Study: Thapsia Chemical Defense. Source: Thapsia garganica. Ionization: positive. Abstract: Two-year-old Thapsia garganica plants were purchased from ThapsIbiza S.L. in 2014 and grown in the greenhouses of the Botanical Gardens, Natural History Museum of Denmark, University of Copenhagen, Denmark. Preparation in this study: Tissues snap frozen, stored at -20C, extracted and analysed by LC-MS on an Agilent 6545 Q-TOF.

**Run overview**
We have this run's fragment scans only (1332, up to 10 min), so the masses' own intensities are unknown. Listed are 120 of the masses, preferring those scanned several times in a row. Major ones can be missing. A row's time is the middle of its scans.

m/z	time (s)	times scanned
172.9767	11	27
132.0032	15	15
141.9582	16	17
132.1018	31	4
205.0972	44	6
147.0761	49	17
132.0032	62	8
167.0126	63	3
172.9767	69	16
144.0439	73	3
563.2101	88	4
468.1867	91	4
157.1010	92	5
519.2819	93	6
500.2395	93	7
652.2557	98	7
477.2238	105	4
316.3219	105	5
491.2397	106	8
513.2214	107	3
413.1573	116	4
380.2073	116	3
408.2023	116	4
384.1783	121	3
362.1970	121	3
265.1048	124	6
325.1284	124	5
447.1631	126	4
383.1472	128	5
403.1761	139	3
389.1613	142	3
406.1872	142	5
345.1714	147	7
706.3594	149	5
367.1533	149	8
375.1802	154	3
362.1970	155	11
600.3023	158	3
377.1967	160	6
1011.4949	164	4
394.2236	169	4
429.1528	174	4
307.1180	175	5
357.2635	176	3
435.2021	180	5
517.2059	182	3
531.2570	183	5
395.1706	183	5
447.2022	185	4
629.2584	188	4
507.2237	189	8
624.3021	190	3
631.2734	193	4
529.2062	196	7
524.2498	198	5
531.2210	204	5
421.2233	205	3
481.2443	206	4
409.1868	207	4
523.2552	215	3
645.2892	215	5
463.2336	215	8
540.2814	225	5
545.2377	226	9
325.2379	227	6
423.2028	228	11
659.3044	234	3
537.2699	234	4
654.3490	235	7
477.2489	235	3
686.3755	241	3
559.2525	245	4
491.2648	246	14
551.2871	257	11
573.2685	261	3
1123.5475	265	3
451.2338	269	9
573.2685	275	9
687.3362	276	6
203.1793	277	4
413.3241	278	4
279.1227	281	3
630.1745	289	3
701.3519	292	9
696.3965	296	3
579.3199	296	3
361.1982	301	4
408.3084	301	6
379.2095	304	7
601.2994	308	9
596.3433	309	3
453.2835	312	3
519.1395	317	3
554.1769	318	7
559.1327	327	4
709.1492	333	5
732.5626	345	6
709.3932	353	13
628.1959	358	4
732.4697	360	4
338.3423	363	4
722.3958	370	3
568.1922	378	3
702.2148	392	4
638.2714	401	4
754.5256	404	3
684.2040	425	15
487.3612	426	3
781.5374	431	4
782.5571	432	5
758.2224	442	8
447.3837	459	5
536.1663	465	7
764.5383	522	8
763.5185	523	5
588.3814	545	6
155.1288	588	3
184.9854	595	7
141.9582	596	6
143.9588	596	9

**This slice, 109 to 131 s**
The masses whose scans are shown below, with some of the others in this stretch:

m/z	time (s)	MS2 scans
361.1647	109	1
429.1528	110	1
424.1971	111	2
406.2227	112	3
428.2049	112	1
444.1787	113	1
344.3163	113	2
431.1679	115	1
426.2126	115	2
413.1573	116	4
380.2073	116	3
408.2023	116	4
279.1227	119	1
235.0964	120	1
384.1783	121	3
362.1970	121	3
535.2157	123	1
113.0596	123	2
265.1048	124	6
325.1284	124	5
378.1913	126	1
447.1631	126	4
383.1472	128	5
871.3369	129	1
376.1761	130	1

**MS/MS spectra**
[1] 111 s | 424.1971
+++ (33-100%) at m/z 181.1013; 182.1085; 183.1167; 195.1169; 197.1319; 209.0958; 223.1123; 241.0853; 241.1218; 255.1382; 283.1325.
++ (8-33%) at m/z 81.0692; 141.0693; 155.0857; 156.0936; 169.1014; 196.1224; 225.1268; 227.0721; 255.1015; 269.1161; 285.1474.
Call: Reads as calcium adduct ion (CaC17H36O9+). Confidence 0.56.

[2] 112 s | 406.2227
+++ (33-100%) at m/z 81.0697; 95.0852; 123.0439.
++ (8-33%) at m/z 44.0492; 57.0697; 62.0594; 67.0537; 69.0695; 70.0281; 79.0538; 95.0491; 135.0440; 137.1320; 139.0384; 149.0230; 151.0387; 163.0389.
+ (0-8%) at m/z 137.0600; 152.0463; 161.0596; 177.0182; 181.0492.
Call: C22H32NO6+; most likely C22H31NO6 as [M+H]+. No structure assigned. Confidence 0.94. Likely class: Prenol lipids.
Peaks: 44.0492 C2H6N+ | 57.0697 C4H9+ | 62.0594 C2H8NO+ | 67.0537 C5H7+ | 69.0695 C5H9+ | 70.0281 C3H4NO+ | 79.0538 C6H7+ | 81.0697 C6H9+ | 95.0491 C6H7O+ | 95.0852 C7H11+ | 123.0439 C7H7O2+ | 135.0440 C8H7O2+ | 137.0600 C8H9O2+ | 137.1320 C10H17+ | 139.0384 C7H7O3+ | 149.0230 C8H5O3+ | 151.0387 C8H7O3+ | 161.0596 C10H9O2+ | 163.0389 C9H7O3+ | 177.0182 C9H5O4+ | 181.0492 C9H9O4+

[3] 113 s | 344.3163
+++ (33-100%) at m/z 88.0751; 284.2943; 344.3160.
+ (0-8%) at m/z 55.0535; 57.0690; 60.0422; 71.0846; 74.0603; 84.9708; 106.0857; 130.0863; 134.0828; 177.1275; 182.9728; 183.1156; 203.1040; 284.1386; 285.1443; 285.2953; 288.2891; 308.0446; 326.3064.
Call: C20H42NO3+; most likely C20H41NO3 as [M+H]+. No structure assigned. Confidence 0.88.
Peaks: 71.0846 C5H11+ | 88.0751 C4H10NO+ | 130.0863 C6H12NO2+ | 284.2943 C18H38NO+ (C2H4O2 lost) | 288.2891 C17H38NO2+ (C3H4O lost) | 344.3160 C20H42NO3+ precursor

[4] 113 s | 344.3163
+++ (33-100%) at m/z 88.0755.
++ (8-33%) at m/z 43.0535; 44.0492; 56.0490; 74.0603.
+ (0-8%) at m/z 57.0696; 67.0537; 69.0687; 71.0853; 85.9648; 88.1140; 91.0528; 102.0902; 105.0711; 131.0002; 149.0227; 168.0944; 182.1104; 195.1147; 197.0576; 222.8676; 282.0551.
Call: C20H42NO3+; most likely C20H41NO3 as [M+H]+. No structure assigned. Confidence 0.80.
Peaks: 43.0535 C3H7+ | 44.0492 C2H6N+ | 56.0490 C3H6N+ | 57.0696 C4H9+ | 71.0853 C5H11+ | 74.0603 C3H8NO+ | 88.0755 C4H10NO+ | 102.0902 C5H12NO+

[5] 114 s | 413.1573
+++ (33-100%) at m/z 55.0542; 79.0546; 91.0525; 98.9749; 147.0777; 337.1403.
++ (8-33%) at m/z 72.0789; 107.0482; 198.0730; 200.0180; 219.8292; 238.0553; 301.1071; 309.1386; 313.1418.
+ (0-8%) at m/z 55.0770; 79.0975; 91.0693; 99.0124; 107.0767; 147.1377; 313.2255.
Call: Best ion formula, uncertain: C21H26NaO7+. Confidence 0.86.
Peaks: 55.0542 C4H7+ | 79.0546 C6H7+ | 107.0482 C7H7O+ | 147.0777 C8H12NaO+ | 301.1071 C17H17O5+ (C4H9NaO2 lost) | 337.1403 C19H22NaO4+ (C2H4O3 lost)

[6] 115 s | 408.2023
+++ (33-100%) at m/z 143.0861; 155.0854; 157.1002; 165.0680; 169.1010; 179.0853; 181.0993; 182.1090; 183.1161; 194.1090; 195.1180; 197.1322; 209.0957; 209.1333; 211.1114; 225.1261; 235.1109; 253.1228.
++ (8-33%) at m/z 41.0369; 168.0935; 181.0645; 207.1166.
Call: C21H30NO7+; most likely C21H26O7 as [M+NH4]+. No structure assigned. Confidence 0.77.
Peaks: 143.0861 C11H11+ | 155.0854 C12H11+ | 157.1002 C12H13+ | 168.0935 C13H12+• | 169.1010 C13H13+ | 179.0853 C14H11+ | 181.0645 C13H9O+ | 182.1090 C14H14+• | 183.1161 C14H15+ | 194.1090 C15H14+• | 197.1322 C15H17+ | 207.1166 C16H15+ | 209.0957 C15H13O+ | 211.1114 C15H15O+ (C6H15NO6 lost) | 225.1261 C16H17O+ (C5H13NO6 lost)

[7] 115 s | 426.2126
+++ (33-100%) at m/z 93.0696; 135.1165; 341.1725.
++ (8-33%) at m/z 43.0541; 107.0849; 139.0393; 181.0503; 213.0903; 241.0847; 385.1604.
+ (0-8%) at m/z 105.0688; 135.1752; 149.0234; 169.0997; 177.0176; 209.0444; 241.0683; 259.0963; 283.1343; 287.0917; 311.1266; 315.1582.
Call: C21H32NO8+; most likely C21H28O8 as [M+NH4]+. No structure assigned. Confidence 0.76.
Peaks: 43.0541 C3H7+ | 93.0696 C7H9+ | 105.0688 C8H9+ | 107.0849 C8H11+ | 135.1165 C10H15+ | 139.0393 C7H7O3+ | 149.0234 C8H5O3+ | 177.0176 C9H5O4+ | 209.0444 C10H9O5+ | 213.0903 C14H13O2+ | 311.1266 C19H19O4+ | 315.1582 C19H23O4+

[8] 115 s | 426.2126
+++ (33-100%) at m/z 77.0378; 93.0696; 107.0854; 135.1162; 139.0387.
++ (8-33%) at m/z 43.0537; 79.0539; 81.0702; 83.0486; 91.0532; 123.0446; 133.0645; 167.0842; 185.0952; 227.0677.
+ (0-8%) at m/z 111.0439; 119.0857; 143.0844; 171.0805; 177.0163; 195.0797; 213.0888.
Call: C21H32NO8+; most likely C21H28O8 as [M+NH4]+. No structure assigned. A better scan would help confirm this. Confidence 0.72.
Peaks: 43.0537 C3H7+ | 77.0378 C6H5+ | 79.0539 C6H7+ | 81.0702 C6H9+ | 83.0486 C5H7O+ | 91.0532 C7H7+ | 93.0696 C7H9+ | 107.0854 C8H11+ | 111.0439 C6H7O2+ | 119.0857 C9H11+ | 123.0446 C7H7O2+ | 133.0645 C9H9O+ | 135.1162 C10H15+ | 139.0387 C7H7O3+ | 143.0844 C11H11+ | 167.0842 C13H11+ | 171.0805 C12H11O+ | 185.0952 C13H13O+ | 195.0797 C14H11O+

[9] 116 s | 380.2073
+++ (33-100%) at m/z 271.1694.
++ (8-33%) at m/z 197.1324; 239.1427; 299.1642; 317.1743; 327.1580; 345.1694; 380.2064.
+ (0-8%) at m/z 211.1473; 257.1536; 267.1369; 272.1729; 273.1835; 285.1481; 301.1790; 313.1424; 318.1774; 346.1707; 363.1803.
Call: Best ion formula, uncertain: C20H30NO6+. Confidence 0.70.
Peaks: 197.1324 C15H17+ (C5H13NO6 lost) | 211.1473 C16H19+ (C4H11NO6 lost) | 239.1427 C17H19O+ | 271.1694 C18H23O2+ (C2H7NO4 lost) | 299.1642 C19H23O3+ | 313.1424 C19H21O4+ | 317.1743 C19H25O4+ (CH5NO2 lost) | 327.1580 C20H23O4+ (2 H2O + NH3 lost) | 345.1694 C20H25O5+ (H2O + NH3 lost) | 380.2064 C20H30NO6+ precursor

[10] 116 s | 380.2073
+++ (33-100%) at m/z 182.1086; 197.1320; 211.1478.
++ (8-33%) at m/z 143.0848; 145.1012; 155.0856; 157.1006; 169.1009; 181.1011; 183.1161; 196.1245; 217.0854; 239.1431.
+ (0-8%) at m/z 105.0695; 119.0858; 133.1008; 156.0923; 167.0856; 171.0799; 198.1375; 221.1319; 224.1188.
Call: Best ion formula, uncertain: C20H30NO6+. Confidence 0.56.
Peaks: 105.0695 C8H9+ | 119.0858 C9H11+ | 133.1008 C10H13+ | 143.0848 C11H11+ | 145.1012 C11H13+ | 155.0856 C12H11+ | 157.1006 C12H13+ | 167.0856 C13H11+ | 169.1009 C13H13+ | 171.0799 C12H11O+ | 181.1011 C14H13+ | 182.1086 C14H14+• | 183.1161 C14H15+ (C6H15NO6 lost) | 196.1245 C15H16+• | 197.1320 C15H17+ (C5H13NO6 lost) | 211.1478 C16H19+ (C4H11NO6 lost) | 217.0854 C13H13O3+ (C7H17NO3 lost) | 221.1319 C17H17+ | 239.1431 C17H19O+

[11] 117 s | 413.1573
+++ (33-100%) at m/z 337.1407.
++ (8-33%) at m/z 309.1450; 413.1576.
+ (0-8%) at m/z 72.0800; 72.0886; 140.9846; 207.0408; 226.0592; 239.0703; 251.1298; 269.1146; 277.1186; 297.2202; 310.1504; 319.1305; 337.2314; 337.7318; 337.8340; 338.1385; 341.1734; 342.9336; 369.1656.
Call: Comes out with scan 6, and together they fit one molecule, C21H26O7, as [M+NH4]+ there and [M+Na]+ here. The ion is then C21H26NaO7+.
Peaks: 309.1450 C18H22NaO3+ (C3H4O4 lost) | 337.1407 C19H22NaO4+ (C2H4O3 lost) | 413.1576 C21H26NaO7+ precursor

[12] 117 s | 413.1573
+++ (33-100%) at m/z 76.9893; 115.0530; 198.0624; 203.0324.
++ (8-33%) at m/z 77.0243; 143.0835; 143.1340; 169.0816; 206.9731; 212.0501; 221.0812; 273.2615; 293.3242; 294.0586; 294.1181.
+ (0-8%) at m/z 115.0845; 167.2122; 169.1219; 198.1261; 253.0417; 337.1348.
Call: Appears at about the same time as scan 6, and together they fit one molecule, C21H26O7, as [M+NH4]+ there and [M+Na]+ here. The ion is then C21H26NaO7+.

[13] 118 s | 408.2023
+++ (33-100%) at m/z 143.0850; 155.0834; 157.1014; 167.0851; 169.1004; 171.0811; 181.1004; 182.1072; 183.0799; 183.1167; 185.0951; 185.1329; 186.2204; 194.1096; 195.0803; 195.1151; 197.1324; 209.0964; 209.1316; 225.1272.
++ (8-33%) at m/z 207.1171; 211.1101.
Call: Best ion formula, uncertain: C21H30NO7+. Confidence 0.64.
Peaks: 143.0850 C11H11+ | 157.1014 C12H13+ | 167.0851 C13H11+ | 169.1004 C13H13+ | 181.1004 C14H13+ | 183.0799 C13H11O+ | 183.1167 C14H15+ | 185.0951 C13H13O+ | 185.1329 C14H17+ | 195.0803 C14H11O+ | 197.1324 C15H17+ | 207.1171 C16H15+ | 209.0964 C15H13O+ | 209.1316 C16H17+ (C5H13NO7 lost) | 225.1272 C16H17O+ (C5H13NO6 lost)

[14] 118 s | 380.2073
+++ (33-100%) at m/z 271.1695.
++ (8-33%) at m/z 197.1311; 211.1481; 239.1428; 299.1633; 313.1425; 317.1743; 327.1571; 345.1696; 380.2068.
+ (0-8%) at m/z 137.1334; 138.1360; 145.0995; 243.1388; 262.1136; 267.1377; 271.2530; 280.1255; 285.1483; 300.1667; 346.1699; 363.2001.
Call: Best ion formula, uncertain: C20H30NO6+. Confidence 0.70.
Peaks: 197.1311 C15H17+ (C5H13NO6 lost) | 211.1481 C16H19+ (C4H11NO6 lost) | 239.1428 C17H19O+ | 267.1377 C18H19O2+ | 271.1695 C18H23O2+ (C2H7NO4 lost) | 285.1483 C18H21O3+ | 299.1633 C19H23O3+ | 313.1425 C19H21O4+ | 317.1743 C19H25O4+ (CH5NO2 lost) | 327.1571 C20H23O4+ (2 H2O + NH3 lost) | 345.1696 C20H25O5+ (H2O + NH3 lost) | 380.2068 C20H30NO6+ precursor
Candidates for C20H26O6 [M+NH4]+, with the chance of each: C=CC1(C)CCC2C(C)(C)C3C=C(CC(=O)OC)C2(OC3=O)C1C(=O)O (16%) | gibberellin A25, C=C1CC23CC1CCC2C1(C(=O)O)CCCC(C)(C(=O)O)C1C3C(=O)O (9%) | C=C1CC23CC1CCC2C12CC(OC)C(O)C(C)(C(=O)O1)C2C3C(=O)O (7%) | none of these (68%)

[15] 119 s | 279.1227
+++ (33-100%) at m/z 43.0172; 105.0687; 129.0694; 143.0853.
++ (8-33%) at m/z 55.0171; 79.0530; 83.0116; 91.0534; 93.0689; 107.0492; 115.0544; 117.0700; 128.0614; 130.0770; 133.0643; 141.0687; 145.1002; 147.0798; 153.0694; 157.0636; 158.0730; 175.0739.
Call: C15H19O5+; most likely C15H18O5 as [M+H]+. No structure assigned. Confidence 0.98.
Peaks: 43.0172 C2H3O+ | 55.0171 C3H3O+ | 83.0116 C4H3O2+ (C11H16O3 lost) | 91.0534 C7H7+ (C8H12O5 lost) | 93.0689 C7H9+ (C8H10O5 lost) | 105.0687 C8H9+ (C7H10O5 lost) | 107.0492 C7H7O+ (C8H12O4 lost) | 115.0544 C9H7+ (C6H12O5 lost) | 117.0700 C9H9+ (C6H10O5 lost) | 128.0614 C10H8+• | 129.0694 C10H9+ (C5H10O5 lost) | 130.0770 C10H10+• | 133.0643 C9H9O+ (C6H10O4 lost) | 141.0687 C11H9+ (C4H10O5 lost) | 143.0853 C11H11+ (C4H8O5 lost) | 145.1002 C11H13+ (C4H6O5 lost) | 147.0798 C10H11O+ (C5H8O4 lost) | 153.0694 C12H9+ | 157.0636 C11H9O+ (C4H10O4 lost) | 158.0730 C11H10O+•

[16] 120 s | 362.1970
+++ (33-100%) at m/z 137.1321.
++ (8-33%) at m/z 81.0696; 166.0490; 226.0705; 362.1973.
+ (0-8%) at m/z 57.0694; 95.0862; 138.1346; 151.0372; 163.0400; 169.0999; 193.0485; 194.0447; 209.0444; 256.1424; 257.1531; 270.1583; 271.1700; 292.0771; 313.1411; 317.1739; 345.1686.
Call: Best ion formula, uncertain: C20H28NO5+. Confidence 0.69.
Peaks: 81.0696 C6H9+ | 137.1321 C10H17+ | 166.0490 C8H8NO3+ (C12H20O2 lost) | 194.0447 C9H8NO4+ (C11H20O lost) | 209.0444 C10H9O5+ (C10H19N lost) | 226.0705 C10H12NO5+ (C10H16 lost) | 345.1686 C20H25O5+ (NH3 lost) | 362.1973 C20H28NO5+ precursor

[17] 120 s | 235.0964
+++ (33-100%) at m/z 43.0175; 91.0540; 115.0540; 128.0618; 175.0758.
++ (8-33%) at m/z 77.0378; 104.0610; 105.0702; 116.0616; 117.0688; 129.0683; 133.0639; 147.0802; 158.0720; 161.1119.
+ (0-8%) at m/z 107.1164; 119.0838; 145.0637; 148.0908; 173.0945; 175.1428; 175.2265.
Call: Ion formula C13H15O4+; adduct and structure open. Confidence 1.00.
Peaks: 43.0175 C2H3O+ (C11H12O3 lost) | 77.0378 C6H5+ (C7H10O4 lost) | 91.0540 C7H7+ (C6H8O4 lost) | 104.0610 C8H8+• | 105.0702 C8H9+ (C5H6O4 lost) | 115.0540 C9H7+ (C4H8O4 lost) | 116.0616 C9H8+• | 117.0688 C9H9+ (C4H6O4 lost) | 128.0618 C10H8+• | 133.0639 C9H9O+ (C4H6O3 lost) | 145.0637 C10H9O+ (C3H6O3 lost) | 147.0802 C10H11O+ (C3H4O3 lost) | 158.0720 C11H10O+• | 175.0758 C11H11O2+ (C2H4O2 lost)

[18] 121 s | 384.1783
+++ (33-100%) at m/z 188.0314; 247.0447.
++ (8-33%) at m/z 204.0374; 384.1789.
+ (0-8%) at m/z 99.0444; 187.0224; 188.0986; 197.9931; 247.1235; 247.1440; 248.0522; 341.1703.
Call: C20H27NNaO5+; most likely C20H27NO5 as [M+Na]+. No structure assigned. Confidence 0.73.
Peaks: 188.0314 C8H7NNaO3+ (C12H20O2 lost) | 247.0447 C10H10NNaO5+• | 248.0522 C10H11NNaO5+ (C10H16 lost) | 384.1789 C20H27NNaO5+ precursor

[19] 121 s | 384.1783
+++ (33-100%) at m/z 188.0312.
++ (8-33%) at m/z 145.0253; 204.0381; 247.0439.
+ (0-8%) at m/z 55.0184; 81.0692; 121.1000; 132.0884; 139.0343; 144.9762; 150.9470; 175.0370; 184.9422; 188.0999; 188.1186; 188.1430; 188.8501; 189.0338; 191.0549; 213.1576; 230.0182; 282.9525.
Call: C20H27NNaO5+; most likely C20H27NO5 as [M+Na]+. No structure assigned. Another ion of the same compound would help confirm this. Confidence 0.73.
Peaks: 55.0184 C3H3O+ | 81.0692 C6H9+ | 145.0253 C7H6NaO2+ | 188.0312 C8H7NNaO3+ (C12H20O2 lost) | 204.0381 C9H9NaO4+•

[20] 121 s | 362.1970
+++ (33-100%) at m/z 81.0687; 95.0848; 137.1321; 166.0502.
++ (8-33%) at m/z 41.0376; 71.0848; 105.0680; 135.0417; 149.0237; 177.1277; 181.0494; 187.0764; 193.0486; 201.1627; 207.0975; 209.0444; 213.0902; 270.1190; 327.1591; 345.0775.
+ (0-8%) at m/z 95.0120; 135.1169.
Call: Comes out with scan 18, and the two masses fit one molecule, C20H27NO5, as [M+Na]+ there and [M+H]+ here. So this ion is probably C20H28NO5+.
Peaks: 41.0376 C3H5+ | 71.0848 C5H11+ | 81.0687 C6H9+ | 95.0120 C5H3O2+ | 95.0848 C7H11+ | 135.1169 C10H15+ | 137.1321 C10H17+ | 149.0237 C8H5O3+ | 166.0502 C8H8NO3+ (C12H20O2 lost) | 177.1277 C12H17O+ (C8H11NO4 lost) | 181.0494 C9H9O4+ (C11H19NO lost) | 193.0486 C10H9O4+ (C10H19NO lost) | 201.1627 C15H21+ (C5H7NO5 lost) | 209.0444 C10H9O5+ (C10H19N lost) | 213.0902 C14H13O2+ (C6H15NO3 lost) | 327.1591 C20H23O4+ (H2O + NH3 lost)
Candidates for C20H24O5 [M+NH4]+, with the chance of each: COc1c(OCC=C(C)CCC=C(C)C)c(=O)oc2c(O)cccc12 (10%) | COc1c(OCC=C(C)CCC=C(C)C)c2cccc(O)c2oc1=O (8%) | COc1cccc2c(O)c(OCC=C(C)CCC=C(C)C)c(=O)oc12 (5%) | none of these (77%)

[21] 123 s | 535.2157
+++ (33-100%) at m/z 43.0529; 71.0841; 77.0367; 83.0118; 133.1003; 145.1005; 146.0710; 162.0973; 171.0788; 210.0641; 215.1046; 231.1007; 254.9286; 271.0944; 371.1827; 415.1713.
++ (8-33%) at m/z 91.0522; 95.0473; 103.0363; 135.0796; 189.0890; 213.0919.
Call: Best ion formula, uncertain: C25H36NaO11+.

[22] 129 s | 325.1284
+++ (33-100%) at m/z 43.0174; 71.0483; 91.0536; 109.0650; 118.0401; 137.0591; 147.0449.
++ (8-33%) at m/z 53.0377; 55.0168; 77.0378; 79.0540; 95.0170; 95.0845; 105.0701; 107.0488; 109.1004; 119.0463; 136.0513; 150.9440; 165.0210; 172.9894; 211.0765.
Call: Best ion formula, uncertain: C16H21O7+. Confidence 0.84.
Peaks: 43.0174 C2H3O+ | 53.0377 C4H5+ | 55.0168 C3H3O+ | 71.0483 C4H7O+ | 77.0378 C6H5+ | 79.0540 C6H7+ | 91.0536 C7H7+ | 95.0845 C7H11+ | 105.0701 C8H9+ | 107.0488 C7H7O+ | 109.0650 C7H9O+ | 109.1004 C8H13+ | 118.0401 C8H6O+• | 136.0513 C8H8O2+• | 137.0591 C8H9O2+ (C8H12O5 lost)

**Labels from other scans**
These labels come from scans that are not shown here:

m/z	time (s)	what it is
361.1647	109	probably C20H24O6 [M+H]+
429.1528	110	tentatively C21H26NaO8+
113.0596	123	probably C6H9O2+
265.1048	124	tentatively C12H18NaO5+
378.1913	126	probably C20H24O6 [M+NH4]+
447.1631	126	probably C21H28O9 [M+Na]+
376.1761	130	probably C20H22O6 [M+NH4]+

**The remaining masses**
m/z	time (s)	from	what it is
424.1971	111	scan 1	probably a calcium adduct ion
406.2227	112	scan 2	probably C22H31NO6 [M+H]+
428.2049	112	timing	probably [M+Na]+ of the molecule that gives 406.2227 (C22H31NO6)
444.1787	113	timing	probably [M+K]+ of the molecule that gives 406.2227 (C22H31NO6)
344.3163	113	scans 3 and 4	probably C20H41NO3 [M+H]+
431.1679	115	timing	probably [M+Na]+ of the molecule that gives 426.2126 (C21H28O8)
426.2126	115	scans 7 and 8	probably C21H28O8 [M+NH4]+
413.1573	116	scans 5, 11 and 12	probably C21H26O7 [M+Na]+
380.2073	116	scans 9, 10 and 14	tentatively C20H30NO6+
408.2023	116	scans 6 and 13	probably C21H26O7 [M+NH4]+
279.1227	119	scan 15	probably C15H18O5 [M+H]+
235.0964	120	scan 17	C13H15O4+
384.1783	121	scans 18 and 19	probably C20H27NO5 [M+Na]+
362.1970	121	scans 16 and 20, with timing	probably [M+H]+ of the molecule that gives 384.1783 (C20H27NO5)
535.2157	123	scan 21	tentatively C25H36NaO11+
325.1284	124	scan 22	tentatively C16H21O7+
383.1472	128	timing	probably [M+Na]+ of the molecule that gives 378.1913 (C20H24O6)
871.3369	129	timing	probably [2M+Na]+ of the molecule that gives 447.1631 (C21H28O9)

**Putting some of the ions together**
- At 112 s, 3 masses probably come from one molecule, C22H31NO6: 406.2227 [M+H]+, 428.2049 [M+Na]+ and 444.1787 [M+K]+.
- At 115 s, 2 masses probably come from one molecule, C21H28O8: 426.2126 [M+NH4]+ and 431.1679 [M+Na]+.
- At 121 s, 2 masses probably come from one molecule, C20H27NO5: 384.1783 [M+Na]+ and 362.1970 [M+H]+.
- At 126 s, 2 masses probably come from one molecule, C20H24O6: 378.1913 [M+NH4]+ and 383.1472 [M+Na]+.
- At 126 s, 2 masses probably come from one molecule, C21H28O9: 447.1631 [M+Na]+ and 871.3369 [2M+Na]+.